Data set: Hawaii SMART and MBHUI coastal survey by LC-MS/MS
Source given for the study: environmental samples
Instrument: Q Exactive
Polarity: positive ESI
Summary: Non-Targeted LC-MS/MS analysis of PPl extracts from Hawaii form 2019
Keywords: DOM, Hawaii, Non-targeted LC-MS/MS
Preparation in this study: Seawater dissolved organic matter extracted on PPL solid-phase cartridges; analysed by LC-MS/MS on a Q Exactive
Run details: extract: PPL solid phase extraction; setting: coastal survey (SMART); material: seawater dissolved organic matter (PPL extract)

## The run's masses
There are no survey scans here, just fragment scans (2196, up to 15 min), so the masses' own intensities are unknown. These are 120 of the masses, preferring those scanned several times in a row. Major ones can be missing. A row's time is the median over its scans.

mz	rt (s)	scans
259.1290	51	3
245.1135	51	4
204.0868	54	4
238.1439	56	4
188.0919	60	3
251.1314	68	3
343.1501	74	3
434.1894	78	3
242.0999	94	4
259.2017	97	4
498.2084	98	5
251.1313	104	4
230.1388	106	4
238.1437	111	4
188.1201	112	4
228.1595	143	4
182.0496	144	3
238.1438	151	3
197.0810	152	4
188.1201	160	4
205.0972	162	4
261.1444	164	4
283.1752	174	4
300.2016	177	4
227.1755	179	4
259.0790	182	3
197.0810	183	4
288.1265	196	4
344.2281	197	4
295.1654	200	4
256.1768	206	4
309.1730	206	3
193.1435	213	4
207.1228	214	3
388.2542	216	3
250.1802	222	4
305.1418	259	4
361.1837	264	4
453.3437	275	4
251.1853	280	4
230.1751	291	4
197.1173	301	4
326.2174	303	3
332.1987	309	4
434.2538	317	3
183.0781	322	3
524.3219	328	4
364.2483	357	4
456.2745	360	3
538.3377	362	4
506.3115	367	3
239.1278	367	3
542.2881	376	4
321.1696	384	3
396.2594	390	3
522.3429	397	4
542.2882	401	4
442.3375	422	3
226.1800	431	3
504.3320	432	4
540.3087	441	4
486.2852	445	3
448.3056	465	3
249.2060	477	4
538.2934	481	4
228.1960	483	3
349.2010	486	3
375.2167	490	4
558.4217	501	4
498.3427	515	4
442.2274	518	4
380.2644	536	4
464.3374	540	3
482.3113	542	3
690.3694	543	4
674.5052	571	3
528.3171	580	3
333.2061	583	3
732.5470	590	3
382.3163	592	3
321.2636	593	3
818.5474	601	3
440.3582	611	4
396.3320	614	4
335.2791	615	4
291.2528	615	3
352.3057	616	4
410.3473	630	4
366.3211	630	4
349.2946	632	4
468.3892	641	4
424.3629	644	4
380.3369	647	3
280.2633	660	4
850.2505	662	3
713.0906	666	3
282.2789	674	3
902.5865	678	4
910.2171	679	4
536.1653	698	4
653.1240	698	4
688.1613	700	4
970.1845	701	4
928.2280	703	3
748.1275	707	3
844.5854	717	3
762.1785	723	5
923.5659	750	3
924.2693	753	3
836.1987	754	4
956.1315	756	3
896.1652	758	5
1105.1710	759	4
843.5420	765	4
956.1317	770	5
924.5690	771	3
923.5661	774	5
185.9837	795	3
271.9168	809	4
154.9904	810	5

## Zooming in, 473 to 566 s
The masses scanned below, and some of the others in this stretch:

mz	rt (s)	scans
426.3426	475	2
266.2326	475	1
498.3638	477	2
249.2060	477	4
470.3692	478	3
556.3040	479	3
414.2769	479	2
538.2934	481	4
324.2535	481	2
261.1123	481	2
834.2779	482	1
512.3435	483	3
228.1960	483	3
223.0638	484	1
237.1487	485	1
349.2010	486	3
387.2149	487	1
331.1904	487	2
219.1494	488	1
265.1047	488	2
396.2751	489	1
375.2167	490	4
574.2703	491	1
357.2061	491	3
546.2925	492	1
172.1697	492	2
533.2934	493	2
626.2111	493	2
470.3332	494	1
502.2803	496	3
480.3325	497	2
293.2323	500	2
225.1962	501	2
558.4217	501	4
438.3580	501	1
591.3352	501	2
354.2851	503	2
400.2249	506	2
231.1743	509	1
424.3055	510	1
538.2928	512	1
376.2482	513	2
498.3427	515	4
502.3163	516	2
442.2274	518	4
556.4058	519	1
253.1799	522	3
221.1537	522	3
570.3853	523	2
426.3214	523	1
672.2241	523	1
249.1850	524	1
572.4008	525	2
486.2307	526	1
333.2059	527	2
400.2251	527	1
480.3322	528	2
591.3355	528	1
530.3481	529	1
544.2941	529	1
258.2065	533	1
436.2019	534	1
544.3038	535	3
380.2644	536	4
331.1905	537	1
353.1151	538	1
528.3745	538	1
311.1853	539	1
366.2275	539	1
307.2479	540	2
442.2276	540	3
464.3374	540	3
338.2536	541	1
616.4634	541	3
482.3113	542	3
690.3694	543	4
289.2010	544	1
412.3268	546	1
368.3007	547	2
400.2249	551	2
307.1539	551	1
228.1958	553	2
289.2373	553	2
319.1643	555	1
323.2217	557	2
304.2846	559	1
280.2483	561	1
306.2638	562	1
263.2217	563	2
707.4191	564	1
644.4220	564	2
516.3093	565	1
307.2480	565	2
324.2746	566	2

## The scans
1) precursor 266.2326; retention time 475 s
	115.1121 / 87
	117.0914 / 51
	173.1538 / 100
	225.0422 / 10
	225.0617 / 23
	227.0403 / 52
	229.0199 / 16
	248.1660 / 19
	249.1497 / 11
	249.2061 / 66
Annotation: Tentatively Tri(propylene glycol) butyl ether, CCCCOCC(C)OCC(C)OCC(C)O or a related isomer (C13H28O4, [M+NH4]+). Class: Organooxygen compounds.
Candidates for C13H28O4 [M+NH4]+, with the chance of each:
- Tri(propylene glycol) butyl ether, CCCCOCC(C)OCC(C)OCC(C)O: 0.07
- 3-[3-(3-butoxypropoxy)propoxy]propan-1-ol, CCCCOCCCOCCCOCCCO: 0.05
- something else: 0.88
Peak assignments:
- 249.2061 C13H29O4+
- 173.1538 C10H21O2+
- 117.0914 C6H13O2+
- 115.1121 C7H15O+

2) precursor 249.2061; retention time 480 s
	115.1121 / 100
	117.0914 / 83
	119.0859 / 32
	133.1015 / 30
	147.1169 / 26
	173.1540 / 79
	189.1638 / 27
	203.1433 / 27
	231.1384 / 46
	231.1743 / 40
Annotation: Elutes with scan 1, and the two masses fit one molecule, C13H28O4, as [M+NH4]+ there and [M+H]+ here. So this ion is probably C13H29O4+.
Peak assignments:
- 173.1540 C10H21O2+
- 147.1169 C11H15+
- 133.1015 C10H13+
- 119.0859 C9H11+
- 117.0914 C6H13O2+
- 115.1121 C7H15O+

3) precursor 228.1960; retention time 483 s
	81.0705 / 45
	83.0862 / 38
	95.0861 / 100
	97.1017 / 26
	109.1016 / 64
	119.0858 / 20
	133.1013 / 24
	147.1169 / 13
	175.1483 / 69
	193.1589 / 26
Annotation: The ion is C13H26NO2+. Class: Fatty Acyls.
Peak assignments:
- 193.1589 C13H21O+
- 175.1483 C13H19+
- 147.1169 C11H15+
- 133.1013 C10H13+
- 119.0858 C9H11+
- 109.1016 C8H13+
- 97.1017 C7H13+
- 95.0861 C7H11+
- 83.0862 C6H11+
- 81.0705 C6H9+

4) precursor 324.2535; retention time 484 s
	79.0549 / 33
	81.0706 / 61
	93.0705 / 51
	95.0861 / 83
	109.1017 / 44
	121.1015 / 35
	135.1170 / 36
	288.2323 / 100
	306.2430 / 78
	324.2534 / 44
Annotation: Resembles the [M+H]+ spectrum of rosiptor (C=C1CCC2C(CN)C(C3(C)CCC(O)CC3CO)CCC12C, m/z 322.2741); the precursor differs by +O -CH2. Ion C19H34NO3+, neutral C19H33NO3. The link is tentative.
Peak assignments:
- 324.2534 precursor
- 306.2430 C19H32NO2+
- 288.2323 C19H30NO+
- 135.1170 C10H15+
- 121.1015 C9H13+
- 109.1017 C8H13+
- 95.0861 C7H11+
- 93.0705 C7H9+
- 81.0706 C6H9+
- 79.0549 C6H7+

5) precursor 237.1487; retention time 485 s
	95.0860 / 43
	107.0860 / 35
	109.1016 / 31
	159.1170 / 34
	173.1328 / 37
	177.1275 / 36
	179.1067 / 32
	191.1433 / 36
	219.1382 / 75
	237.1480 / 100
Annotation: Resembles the [M+H-H2O]+ spectrum of Walleminone (C=C1CC(O)C(O)C(C)C(=O)CC2C1CC2(C)C, m/z 235.1693); the precursor differs by +O -CH2. Ion formula C14H21O3+. The scaffold is a hypothesis.
Peak assignments:
- 237.1480 precursor
- 219.1382 C14H19O2+
- 191.1433 C13H19O+
- 179.1067 C11H15O2+
- 177.1275 C12H17O+
- 173.1328 C13H17+
- 159.1170 C12H15+
- 109.1016 C8H13+
- 107.0860 C8H11+
- 95.0860 C7H11+

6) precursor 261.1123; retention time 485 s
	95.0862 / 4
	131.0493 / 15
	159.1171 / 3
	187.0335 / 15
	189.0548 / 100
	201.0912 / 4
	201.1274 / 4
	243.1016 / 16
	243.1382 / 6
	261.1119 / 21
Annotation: The ion is C15H17O4+. Class: Coumarins and derivatives.
Peak assignments:
- 261.1119 precursor
- 243.1016 C15H15O3+
- 201.0912 C13H13O2+
- 189.0548 C11H9O3+
- 131.0493 C9H7O+

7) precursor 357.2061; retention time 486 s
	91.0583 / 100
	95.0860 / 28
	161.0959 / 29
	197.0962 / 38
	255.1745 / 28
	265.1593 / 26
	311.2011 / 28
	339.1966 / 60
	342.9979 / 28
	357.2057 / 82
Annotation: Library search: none. No confident formula. Precursor loses H2O to 339.1966, CH2O2 to 311.2011. Fragments with one fitting formula: 95.0860 C7H11+.

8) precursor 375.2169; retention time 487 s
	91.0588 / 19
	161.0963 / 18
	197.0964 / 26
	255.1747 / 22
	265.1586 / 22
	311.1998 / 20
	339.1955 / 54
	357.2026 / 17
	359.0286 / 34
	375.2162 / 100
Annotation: The ion is C22H31O5+.
Peak assignments:
- 375.2162 precursor
- 339.1955 C22H27O3+
- 265.1586 C19H21O+
- 255.1747 C18H23O+
- 197.0964 C14H13O+
- 161.0963 C11H13O+

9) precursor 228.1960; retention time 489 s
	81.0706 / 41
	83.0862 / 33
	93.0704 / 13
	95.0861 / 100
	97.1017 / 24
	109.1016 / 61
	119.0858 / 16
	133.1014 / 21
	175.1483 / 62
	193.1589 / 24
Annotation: The ion is C13H26NO2+. Class: Fatty Acyls.
Peak assignments:
- 193.1589 C13H21O+
- 175.1483 C13H19+
- 133.1014 C10H13+
- 119.0858 C9H11+
- 109.1016 C8H13+
- 97.1017 C7H13+
- 95.0861 C7H11+
- 93.0704 C7H9+
- 83.0862 C6H11+
- 81.0706 C6H9+

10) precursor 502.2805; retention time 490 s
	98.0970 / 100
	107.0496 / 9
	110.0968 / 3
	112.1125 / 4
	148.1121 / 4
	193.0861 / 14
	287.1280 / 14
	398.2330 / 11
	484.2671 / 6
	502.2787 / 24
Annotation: The ion is C28H40NO7+.
Peak assignments:
- 502.2787 precursor
- 398.2330 C24H32NO4+
- 287.1280 C17H19O4+
- 193.0861 C11H13O3+
- 112.1125 C7H14N+
- 107.0496 C7H7O+
- 98.0970 C6H12N+

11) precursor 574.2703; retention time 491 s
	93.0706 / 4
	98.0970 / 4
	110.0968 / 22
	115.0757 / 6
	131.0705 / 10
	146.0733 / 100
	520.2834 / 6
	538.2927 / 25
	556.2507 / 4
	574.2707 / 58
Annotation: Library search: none. No confident formula. Fragments with one fitting formula: 131.0705 C6H11O3+, 115.0757 C6H11O2+, 110.0968 C7H12N+.

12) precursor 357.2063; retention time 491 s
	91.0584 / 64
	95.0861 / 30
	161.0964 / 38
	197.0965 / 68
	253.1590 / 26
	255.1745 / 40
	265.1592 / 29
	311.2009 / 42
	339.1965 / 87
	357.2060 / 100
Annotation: The ion is C22H29O4+.
Peak assignments:
- 357.2060 precursor
- 339.1965 C22H27O3+
- 311.2009 C21H27O2+
- 265.1592 C19H21O+
- 255.1745 C18H23O+
- 253.1590 C18H21O+
- 197.0965 C14H13O+
- 161.0964 C11H13O+
- 95.0861 C7H11+

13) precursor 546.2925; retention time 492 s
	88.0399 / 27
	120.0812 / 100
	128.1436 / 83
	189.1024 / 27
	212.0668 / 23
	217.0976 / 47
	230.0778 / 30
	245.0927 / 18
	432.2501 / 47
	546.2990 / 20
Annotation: C27H40N5O7+; most likely C27H39N5O7 as [M+H]+. No structure assigned.
Peak assignments:
- 546.2990 precursor
- 432.2501 C23H34N3O5+
- 245.0927 C13H13N2O3+
- 230.0778 C8H12N3O5+
- 217.0976 C12H13N2O2+
- 212.0668 C8H10N3O4+
- 189.1024 C11H13N2O+
- 128.1436 C8H18N+
- 120.0812 C8H10N+
- 88.0399 C3H6NO2+

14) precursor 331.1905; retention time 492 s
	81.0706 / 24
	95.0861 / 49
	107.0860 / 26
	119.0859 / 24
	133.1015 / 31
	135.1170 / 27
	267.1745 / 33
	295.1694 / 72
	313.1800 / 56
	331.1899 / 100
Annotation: The ion is C20H27O4+.
Peak assignments:
- 331.1899 precursor
- 313.1800 C20H25O3+
- 295.1694 C20H23O2+
- 267.1745 C19H23O+
- 135.1170 C10H15+
- 133.1015 C10H13+
- 119.0859 C9H11+
- 107.0860 C8H11+
- 95.0861 C7H11+
- 81.0706 C6H9+

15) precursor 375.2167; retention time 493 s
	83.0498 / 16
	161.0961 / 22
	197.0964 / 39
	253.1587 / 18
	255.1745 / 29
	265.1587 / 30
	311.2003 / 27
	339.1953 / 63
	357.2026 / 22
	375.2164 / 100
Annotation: The ion is C22H31O5+.
Peak assignments:
- 375.2164 precursor
- 339.1953 C22H27O3+
- 311.2003 C21H27O2+
- 265.1587 C19H21O+
- 255.1745 C18H23O+
- 253.1587 C18H21O+
- 197.0964 C14H13O+
- 161.0961 C11H13O+
- 83.0498 C5H7O+

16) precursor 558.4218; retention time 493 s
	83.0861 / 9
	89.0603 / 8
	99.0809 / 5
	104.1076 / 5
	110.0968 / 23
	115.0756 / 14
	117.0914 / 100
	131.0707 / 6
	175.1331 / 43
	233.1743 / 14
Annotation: The ion is C27H60NO10+. Class: Organooxygen compounds.
Peak assignments:
- 233.1743 C12H25O4+
- 175.1331 C9H19O3+
- 131.0707 C6H11O3+
- 117.0914 C6H13O2+
- 115.0756 C6H11O2+
- 99.0809 C6H11O+
- 89.0603 C4H9O2+
- 83.0861 C6H11+

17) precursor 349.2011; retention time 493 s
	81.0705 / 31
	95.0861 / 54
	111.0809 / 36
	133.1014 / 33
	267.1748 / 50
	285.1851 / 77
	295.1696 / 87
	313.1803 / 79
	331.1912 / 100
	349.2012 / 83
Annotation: C20H29O5+; most likely C20H28O5 as [M+H]+. No structure assigned.
Peak assignments:
- 349.2012 precursor
- 331.1912 C20H27O4+
- 313.1803 C20H25O3+
- 295.1696 C20H23O2+
- 285.1851 C19H25O2+
- 267.1748 C19H23O+
- 133.1014 C10H13+
- 111.0809 C7H11O+
- 95.0861 C7H11+
- 81.0705 C6H9+

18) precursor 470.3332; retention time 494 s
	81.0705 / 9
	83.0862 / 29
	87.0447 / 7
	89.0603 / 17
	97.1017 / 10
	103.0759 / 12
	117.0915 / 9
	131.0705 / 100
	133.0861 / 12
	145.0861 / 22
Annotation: Tentative composition C22H48NO9+. This scan alone may not settle the call.
Peak assignments:
- 145.0861 C7H13O3+
- 133.0861 C6H13O3+
- 131.0705 C6H11O3+
- 117.0915 C6H13O2+
- 103.0759 C5H11O2+
- 97.1017 C7H13+
- 89.0603 C4H9O2+
- 87.0447 C4H7O2+
- 83.0862 C6H11+
- 81.0705 C6H9+

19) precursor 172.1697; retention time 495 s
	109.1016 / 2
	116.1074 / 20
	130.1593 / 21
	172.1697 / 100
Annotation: C10H22NO+; most likely C10H21NO as [M+H]+. No structure assigned. Class: Carboxylic acids and derivatives.
Candidates for C10H21NO [M+H]+, with the chance of each:
- N,N-Dibutylacetamide, CCCCN(CCCC)C(C)=O: 0.17
- something else: 0.83
Peak assignments:
- 172.1697 precursor
- 130.1593 C8H20N+
- 116.1074 C6H14NO+
- 109.1016 C8H13+

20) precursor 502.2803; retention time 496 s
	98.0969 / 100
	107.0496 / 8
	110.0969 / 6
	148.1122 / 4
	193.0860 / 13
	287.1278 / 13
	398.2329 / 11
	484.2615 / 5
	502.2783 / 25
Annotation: The ion is C28H40NO7+.
Peak assignments:
- 502.2783 precursor
- 398.2329 C24H32NO4+
- 287.1278 C17H19O4+
- 193.0860 C11H13O3+
- 110.0969 C7H12N+
- 107.0496 C7H7O+
- 98.0969 C6H12N+

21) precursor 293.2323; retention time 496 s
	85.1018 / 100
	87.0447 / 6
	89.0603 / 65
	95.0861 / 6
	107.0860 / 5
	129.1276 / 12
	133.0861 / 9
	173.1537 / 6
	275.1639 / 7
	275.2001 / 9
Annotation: C15H33O5+; most likely C15H32O5 as [M+H]+. No structure assigned. Class: Organooxygen compounds.
Peak assignments:
- 173.1537 C10H21O2+
- 133.0861 C6H13O3+
- 129.1276 C8H17O+
- 107.0860 C8H11+
- 95.0861 C7H11+
- 89.0603 C4H9O2+
- 87.0447 C4H7O2+
- 85.1018 C6H13+

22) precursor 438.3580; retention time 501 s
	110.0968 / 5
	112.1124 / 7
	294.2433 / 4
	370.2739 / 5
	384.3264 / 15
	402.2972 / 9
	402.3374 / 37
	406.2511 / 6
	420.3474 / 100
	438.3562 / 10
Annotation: C26H48NO4+; most likely C26H47NO4 as [M+H]+. No structure assigned.
Candidates for C26H47NO4 [M+H]+, with the chance of each:
- CCCCCC(O)C=CC=C(CCCO)CCCCC1NC(C)CCCC1CC(=O)O (in silico): 0.10
- CCCCCC(O)C=CC=C(CCCCC1NC(C)CCCC1CC=O)CC(O)CO (in silico): 0.03
- something else: 0.87
Peak assignments:
- 438.3562 precursor
- 420.3474 C26H46NO3+
- 402.3374 C26H44NO2+
- 384.3264 C26H42NO+
- 294.2433 C18H32NO2+
- 112.1124 C7H14N+
- 110.0968 C7H12N+

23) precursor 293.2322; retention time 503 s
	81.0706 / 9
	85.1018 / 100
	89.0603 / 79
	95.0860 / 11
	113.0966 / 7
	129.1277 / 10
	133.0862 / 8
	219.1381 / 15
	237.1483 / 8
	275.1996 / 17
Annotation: C15H33O5+; most likely C15H32O5 as [M+H]+. No structure assigned. Class: Organooxygen compounds.
Peak assignments:
- 133.0862 C6H13O3+
- 129.1277 C8H17O+
- 113.0966 C7H13O+
- 95.0860 C7H11+
- 89.0603 C4H9O2+
- 85.1018 C6H13+
- 81.0706 C6H9+

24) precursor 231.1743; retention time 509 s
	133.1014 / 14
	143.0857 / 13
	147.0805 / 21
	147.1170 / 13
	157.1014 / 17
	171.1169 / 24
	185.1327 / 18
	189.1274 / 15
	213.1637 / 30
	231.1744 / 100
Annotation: The ion is C16H23O+.
Peak assignments:
- 231.1744 precursor
- 213.1637 C16H21+
- 189.1274 C13H17O+
- 185.1327 C14H17+
- 171.1169 C13H15+
- 157.1014 C12H13+
- 147.1170 C11H15+
- 147.0805 C10H11O+
- 143.0857 C11H11+
- 133.1014 C10H13+

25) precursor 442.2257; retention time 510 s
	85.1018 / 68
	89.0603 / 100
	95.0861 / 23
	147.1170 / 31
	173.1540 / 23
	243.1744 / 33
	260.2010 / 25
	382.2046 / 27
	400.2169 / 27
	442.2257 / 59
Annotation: Tentative composition C22H36NO6S+.
Peak assignments:
- 442.2257 precursor
- 400.2169 C20H34NO5S+
- 382.2046 C20H32NO4S+
- 260.2010 C17H26NO+
- 243.1744 C17H23O+
- 173.1540 C10H21O2+
- 147.1170 C11H15+
- 95.0861 C7H11+
- 85.1018 C6H13+

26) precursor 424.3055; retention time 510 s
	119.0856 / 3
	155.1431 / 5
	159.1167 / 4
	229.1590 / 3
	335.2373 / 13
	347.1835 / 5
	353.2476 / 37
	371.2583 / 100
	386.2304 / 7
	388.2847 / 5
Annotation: Tentatively 3-Dehydrocholic acid, CC(CCC(=O)O)C1CCC2C3C(O)CC4CC(=O)CCC4(C)C3CC(O)C12C (C24H38O5, [M+NH4]+). Class: Steroids and steroid derivatives.
Candidates for C24H38O5 [M+NH4]+, with the chance of each:
- 3-Dehydrocholic acid, CC(CCC(=O)O)C1CCC2C3C(O)CC4CC(=O)CCC4(C)C3CC(O)C12C: 0.52
- 6alpha,7alpha-Dihydroxy-3-oxo-5beta-cholan-24-oic Acid, CC(CCC(=O)O)C1CCC2C3C(O)C(O)C4CC(=O)CCC4(C)C3CCC12C: 0.06
- 6beta,12alpha-Dihydroxy-3-oxo-5beta-cholan-24-oic Acid, CC(CCC(=O)O)C1CCC2C3CC(O)C4CC(=O)CCC4(C)C3CC(O)C12C: 0.05
- CC(CCC(=O)O)C1CCC2C3CCC4CC(O)CC(=O)C4(C)C3CC(O)C12C: 0.05
- something else: 0.32
Peak assignments:
- 388.2847 C24H38NO3+
- 371.2583 C24H35O3+
- 353.2476 C24H33O2+
- 335.2373 C24H31O+
- 155.1431 C10H19O+

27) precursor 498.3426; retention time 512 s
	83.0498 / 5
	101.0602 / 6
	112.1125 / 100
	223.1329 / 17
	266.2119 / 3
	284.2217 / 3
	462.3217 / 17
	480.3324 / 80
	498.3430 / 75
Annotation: C27H48NO7+; most likely C27H47NO7 as [M+H]+. No structure assigned. Class: Steroids and steroid derivatives.
Peak assignments:
- 498.3430 precursor
- 480.3324 C27H46NO6+
- 462.3217 C27H44NO5+
- 223.1329 C13H19O3+
- 112.1125 C7H14N+
- 101.0602 C5H9O2+
- 83.0498 C5H7O+

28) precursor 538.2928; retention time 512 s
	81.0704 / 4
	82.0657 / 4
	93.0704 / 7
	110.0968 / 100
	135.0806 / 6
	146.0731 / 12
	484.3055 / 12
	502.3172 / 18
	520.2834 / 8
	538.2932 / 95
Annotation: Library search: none. Formula candidates: C29H45ClNO6+, score 0.09. Precursor loses HCl to 502.3172. Fragments with one fitting formula: 135.0806 C9H11O+, 110.0968 C7H12N+, 93.0704 C7H9+.

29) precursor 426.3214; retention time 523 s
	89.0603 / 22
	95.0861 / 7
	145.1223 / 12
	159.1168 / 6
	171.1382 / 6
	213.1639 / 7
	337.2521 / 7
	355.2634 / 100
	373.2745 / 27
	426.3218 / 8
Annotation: C24H40O5, [M+NH4]+: cholic acid or an isomer (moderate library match). C1(O)CC2CC(O)CCC2(C)C2CC(O)C3(C)C(C(C)CCC(=O)O)CCC3C12. (Steroids and steroid derivatives).
Peak assignments:
- 426.3218 precursor
- 373.2745 C24H37O3+
- 355.2634 C24H35O2+
- 213.1639 C16H21+
- 159.1168 C12H15+
- 95.0861 C7H11+

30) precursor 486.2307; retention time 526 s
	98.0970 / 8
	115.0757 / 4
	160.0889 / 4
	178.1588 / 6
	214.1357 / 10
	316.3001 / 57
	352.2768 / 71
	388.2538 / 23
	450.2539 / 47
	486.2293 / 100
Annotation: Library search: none. No confident formula. Precursor loses HCl to 450.2539, H3PO4 to 388.2538. Fragments with one fitting formula: 115.0757 C6H11O2+, 98.0970 C6H12N+.

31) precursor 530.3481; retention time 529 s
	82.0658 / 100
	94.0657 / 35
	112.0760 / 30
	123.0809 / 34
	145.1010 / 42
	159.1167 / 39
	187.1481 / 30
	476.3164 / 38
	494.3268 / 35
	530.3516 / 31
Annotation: The ion is C31H48NO6+.
Peak assignments:
- 530.3516 precursor
- 494.3268 C31H44NO4+
- 476.3164 C31H42NO3+
- 187.1481 C14H19+
- 159.1167 C12H15+
- 145.1010 C11H13+
- 123.0809 C8H11O+
- 112.0760 C6H10NO+
- 94.0657 C6H8N+
- 82.0658 C5H8N+

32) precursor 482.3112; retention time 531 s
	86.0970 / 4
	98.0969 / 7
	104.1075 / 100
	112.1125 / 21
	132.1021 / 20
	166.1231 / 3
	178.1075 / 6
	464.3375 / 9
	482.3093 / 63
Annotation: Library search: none. Formula candidates: C26H44NO7+, score 0.70. Assuming C26H44NO7+: fragment formulas: 178.1075 C7H16NO4+, 132.1021 C6H14NO2+, 112.1125 C7H14N+, 104.1075 C5H14NO+, 98.0969 C6H12N+, 86.0970 C5H12N+.

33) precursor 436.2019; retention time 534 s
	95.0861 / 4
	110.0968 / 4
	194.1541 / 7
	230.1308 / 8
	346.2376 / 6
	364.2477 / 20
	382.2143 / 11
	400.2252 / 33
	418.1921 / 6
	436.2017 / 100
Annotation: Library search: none. No confident formula. Precursor loses H2O to 418.1921, HCl to 400.2252. Fragments with one fitting formula: 110.0968 C7H12N+, 95.0861 C7H11+.

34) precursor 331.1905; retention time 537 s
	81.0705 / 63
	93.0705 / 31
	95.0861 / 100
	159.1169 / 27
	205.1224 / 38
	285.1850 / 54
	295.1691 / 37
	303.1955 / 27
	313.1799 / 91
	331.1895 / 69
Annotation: Level 3: related to the [M+H-H2O]+ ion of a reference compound, CC1(C(=O)O)CCCC2(C)C1CCC13CC(CCC21)C1(CO)OC31, with +O -H2 (+13.9793 Da). That gives C20H27O4+. The link is tentative.
Peak assignments:
- 331.1895 precursor
- 313.1799 C20H25O3+
- 295.1691 C20H23O2+
- 285.1850 C19H25O2+
- 205.1224 C13H17O2+
- 159.1169 C12H15+
- 95.0861 C7H11+
- 93.0705 C7H9+
- 81.0705 C6H9+

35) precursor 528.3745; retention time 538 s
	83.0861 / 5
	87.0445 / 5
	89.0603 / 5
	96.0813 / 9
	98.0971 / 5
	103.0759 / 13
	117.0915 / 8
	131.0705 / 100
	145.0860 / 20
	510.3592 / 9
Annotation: C25H54NO10+; most likely C25H50O10 as [M+NH4]+. No structure assigned.
Peak assignments:
- 145.0860 C7H13O3+
- 131.0705 C6H11O3+
- 117.0915 C6H13O2+
- 103.0759 C5H11O2+
- 89.0603 C4H9O2+
- 87.0445 C4H7O2+
- 83.0861 C6H11+

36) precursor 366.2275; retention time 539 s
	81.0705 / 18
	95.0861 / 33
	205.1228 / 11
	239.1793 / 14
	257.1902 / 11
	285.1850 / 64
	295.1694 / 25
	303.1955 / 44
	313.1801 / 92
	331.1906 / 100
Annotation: The ion is C20H32NO5+.
Peak assignments:
- 331.1906 C20H27O4+
- 313.1801 C20H25O3+
- 303.1955 C19H27O3+
- 295.1694 C20H23O2+
- 285.1850 C19H25O2+
- 257.1902 C18H25O+
- 239.1793 C18H23+
- 205.1228 C13H17O2+
- 95.0861 C7H11+
- 81.0705 C6H9+

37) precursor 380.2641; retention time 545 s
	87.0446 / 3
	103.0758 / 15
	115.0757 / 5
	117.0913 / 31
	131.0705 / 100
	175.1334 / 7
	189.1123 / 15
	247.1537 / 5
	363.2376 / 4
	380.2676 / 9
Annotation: C18H38NO7+; most likely C18H34O7 as [M+NH4]+. No structure assigned.
Peak assignments:
- 380.2676 precursor
- 247.1537 C12H23O5+
- 189.1123 C9H17O4+
- 175.1334 C9H19O3+
- 131.0705 C6H11O3+
- 117.0913 C6H13O2+
- 115.0757 C6H11O2+
- 103.0758 C5H11O2+

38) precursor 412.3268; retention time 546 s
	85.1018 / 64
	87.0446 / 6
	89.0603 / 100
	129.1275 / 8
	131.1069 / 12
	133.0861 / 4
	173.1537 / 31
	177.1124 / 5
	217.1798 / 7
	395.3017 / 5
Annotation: C20H46NO7+; most likely C20H42O7 as [M+NH4]+. No structure assigned. Class: Organooxygen compounds.
Peak assignments:
- 395.3017 C20H43O7+
- 217.1798 C12H25O3+
- 177.1124 C8H17O4+
- 173.1537 C10H21O2+
- 131.1069 C7H15O2+
- 129.1275 C8H17O+
- 89.0603 C4H9O2+
- 87.0446 C4H7O2+
- 85.1018 C6H13+

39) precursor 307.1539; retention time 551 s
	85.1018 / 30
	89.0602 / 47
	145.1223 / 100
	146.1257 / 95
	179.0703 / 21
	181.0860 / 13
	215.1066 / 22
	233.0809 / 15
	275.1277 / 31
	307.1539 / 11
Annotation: C17H23O5+; most likely C17H22O5 as [M+H]+. No structure assigned.
Candidates for C17H22O5 [M+H]+, with the chance of each:
- COC1C2=C(C)C(=O)OC2(OC)C=C2C(=O)CCC(C)C21C: 0.07
- COC(=O)C1CCC(C)(c2ccc(O)cc2)CC1C(=O)OC: 0.04
- something else: 0.89
Peak assignments:
- 307.1539 precursor
- 275.1277 C16H19O4+
- 233.0809 C13H13O4+
- 215.1066 C14H15O2+
- 181.0860 C10H13O3+
- 179.0703 C10H11O3+
- 145.1223 C8H17O2+
- 85.1018 C6H13+

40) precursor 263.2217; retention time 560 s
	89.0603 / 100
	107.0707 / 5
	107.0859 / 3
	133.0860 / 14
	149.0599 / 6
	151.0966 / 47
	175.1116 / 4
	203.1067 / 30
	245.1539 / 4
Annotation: C14H31O4+; most likely C14H30O4 as [M+H]+. No structure assigned. Class: Organooxygen compounds.
Candidates for C14H30O4 [M+H]+, with the chance of each:
- 2-[2-(2-octoxyethoxy)ethoxy]ethanol, CCCCCCCCOCCOCCOCCO: 0.14
- something else: 0.86
Peak assignments:
- 151.0966 C6H15O4+
- 107.0707 C4H11O3+

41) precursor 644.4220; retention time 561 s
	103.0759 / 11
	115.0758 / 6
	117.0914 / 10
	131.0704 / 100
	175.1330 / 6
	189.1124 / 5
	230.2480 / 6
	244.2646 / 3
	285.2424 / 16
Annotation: C30H62NO13+; most likely C30H58O13 as [M+NH4]+. No structure assigned. Class: Carboxylic acids and derivatives.
Peak assignments:
- 285.2424 C17H33O3+
- 230.2480 C14H32NO+
- 189.1124 C9H17O4+
- 175.1330 C9H19O3+
- 131.0704 C6H11O3+
- 117.0914 C6H13O2+
- 115.0758 C6H11O2+
- 103.0759 C5H11O2+

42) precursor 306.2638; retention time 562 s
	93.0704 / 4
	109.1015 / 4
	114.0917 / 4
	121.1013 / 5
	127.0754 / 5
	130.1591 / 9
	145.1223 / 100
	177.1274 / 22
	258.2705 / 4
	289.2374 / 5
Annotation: The ion is C16H36NO4+. This ion alone may not settle the call.
Peak assignments:
- 289.2374 C16H33O4+
- 145.1223 C8H17O2+
- 130.1591 C8H20N+
- 127.0754 C7H11O2+
- 121.1013 C9H13+
- 114.0917 C6H12NO+
- 109.1015 C8H13+

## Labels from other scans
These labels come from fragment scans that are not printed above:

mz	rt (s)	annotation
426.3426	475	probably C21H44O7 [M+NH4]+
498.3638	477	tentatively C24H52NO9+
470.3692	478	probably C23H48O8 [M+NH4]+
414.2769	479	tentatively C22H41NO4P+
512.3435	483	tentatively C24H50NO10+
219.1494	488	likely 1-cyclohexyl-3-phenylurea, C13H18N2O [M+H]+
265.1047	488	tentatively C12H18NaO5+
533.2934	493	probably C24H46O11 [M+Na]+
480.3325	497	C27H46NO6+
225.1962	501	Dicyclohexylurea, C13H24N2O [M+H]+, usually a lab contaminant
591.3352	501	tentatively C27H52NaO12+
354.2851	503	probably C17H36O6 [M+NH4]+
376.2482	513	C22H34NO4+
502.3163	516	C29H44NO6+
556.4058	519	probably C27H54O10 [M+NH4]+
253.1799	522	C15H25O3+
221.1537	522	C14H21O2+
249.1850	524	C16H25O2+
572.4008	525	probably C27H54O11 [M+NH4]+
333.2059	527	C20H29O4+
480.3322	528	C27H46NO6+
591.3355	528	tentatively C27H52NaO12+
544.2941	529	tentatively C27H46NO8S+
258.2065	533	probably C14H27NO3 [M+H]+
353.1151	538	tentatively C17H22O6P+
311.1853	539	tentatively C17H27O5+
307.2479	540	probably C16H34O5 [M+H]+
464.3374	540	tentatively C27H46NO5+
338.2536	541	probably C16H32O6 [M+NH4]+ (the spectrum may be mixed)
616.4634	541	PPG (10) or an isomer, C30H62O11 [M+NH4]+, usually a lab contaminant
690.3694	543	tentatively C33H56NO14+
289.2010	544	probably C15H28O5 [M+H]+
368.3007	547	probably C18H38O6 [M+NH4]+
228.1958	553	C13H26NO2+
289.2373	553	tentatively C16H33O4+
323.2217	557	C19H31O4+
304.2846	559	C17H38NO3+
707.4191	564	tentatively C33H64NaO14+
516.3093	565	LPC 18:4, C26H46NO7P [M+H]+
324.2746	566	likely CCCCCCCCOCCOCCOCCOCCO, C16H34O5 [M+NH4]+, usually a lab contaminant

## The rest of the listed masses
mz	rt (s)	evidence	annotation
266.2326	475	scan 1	tentatively Tri(propylene glycol) butyl ether or an isomer, C13H28O4 [M+NH4]+, usually a lab contaminant
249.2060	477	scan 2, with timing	probably [M+H]+ of the molecule that gives 266.2326 (tentatively Tri(propylene glycol) butyl ether or an isomer), usually a lab contaminant
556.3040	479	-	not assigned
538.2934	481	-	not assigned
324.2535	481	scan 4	probably C19H33NO3 [M+H]+
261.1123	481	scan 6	C15H17O4+
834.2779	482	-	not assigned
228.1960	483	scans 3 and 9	C13H26NO2+
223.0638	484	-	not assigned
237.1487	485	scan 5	C14H21O3+
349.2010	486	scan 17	probably C20H28O5 [M+H]+
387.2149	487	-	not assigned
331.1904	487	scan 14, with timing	probably [M+H-H2O]+ of the molecule that gives 349.2010 (C20H28O5)
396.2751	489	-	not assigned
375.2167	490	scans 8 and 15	C22H31O5+
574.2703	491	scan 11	not assigned
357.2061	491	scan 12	C22H29O4+
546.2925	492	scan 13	probably C27H39N5O7 [M+H]+
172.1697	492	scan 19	probably C10H21NO [M+H]+
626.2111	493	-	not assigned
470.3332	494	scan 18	tentatively C22H48NO9+
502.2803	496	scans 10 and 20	C28H40NO7+
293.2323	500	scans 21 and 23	probably C15H32O5 [M+H]+
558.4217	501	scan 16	C27H60NO10+
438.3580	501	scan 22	probably C26H47NO4 [M+H]+
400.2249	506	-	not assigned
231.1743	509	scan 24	C16H23O+
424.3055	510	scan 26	tentatively 3-Dehydrocholic acid, C24H38O5 [M+NH4]+
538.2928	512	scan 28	not assigned
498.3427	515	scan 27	probably C27H47NO7 [M+H]+
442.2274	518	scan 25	tentatively C22H36NO6S+
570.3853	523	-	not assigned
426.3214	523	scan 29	tentatively cholic acid or an isomer, C24H40O5 [M+NH4]+
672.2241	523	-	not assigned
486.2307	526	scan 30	not assigned
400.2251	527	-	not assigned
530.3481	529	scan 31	C31H48NO6+
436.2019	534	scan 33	not assigned
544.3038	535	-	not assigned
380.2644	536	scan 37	probably C18H34O7 [M+NH4]+
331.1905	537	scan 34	C20H27O4+
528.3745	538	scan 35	probably C25H50O10 [M+NH4]+
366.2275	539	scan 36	C20H32NO5+
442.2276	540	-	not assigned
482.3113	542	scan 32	not assigned
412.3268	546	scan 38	probably C20H42O7 [M+NH4]+
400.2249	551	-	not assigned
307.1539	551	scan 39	probably C17H22O5 [M+H]+
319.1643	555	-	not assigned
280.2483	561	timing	probably [M+NH4]+ of the molecule that gives 263.2217 (C14H30O4)
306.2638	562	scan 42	probably C16H36NO4+
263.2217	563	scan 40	probably C14H30O4 [M+H]+
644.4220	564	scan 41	probably C30H58O13 [M+NH4]+
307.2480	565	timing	probably [M+H]+ of the molecule that gives 324.2746 (likely CCCCCCCCOCCOCCOCCOCCO), usually a lab contaminant

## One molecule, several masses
- At 475 s, 2 masses probably come from one molecule, tentatively Tri(propylene glycol) butyl ether or an isomer (C13H28O4), usually a lab contaminant: 266.2326 [M+NH4]+ and 249.2060 [M+H]+.
- At 486 s, 2 masses probably come from one molecule, C20H28O5: 349.2010 [M+H]+ and 331.1904 [M+H-H2O]+.
- At 563 s, 2 masses probably come from one molecule, C14H30O4: 263.2217 [M+H]+ and 280.2483 [M+NH4]+.
- At 566 s, 2 masses probably come from one molecule, likely CCCCCCCCOCCOCCOCCOCCO (C16H34O5), usually a lab contaminant: 324.2746 [M+NH4]+ and 307.2480 [M+H]+.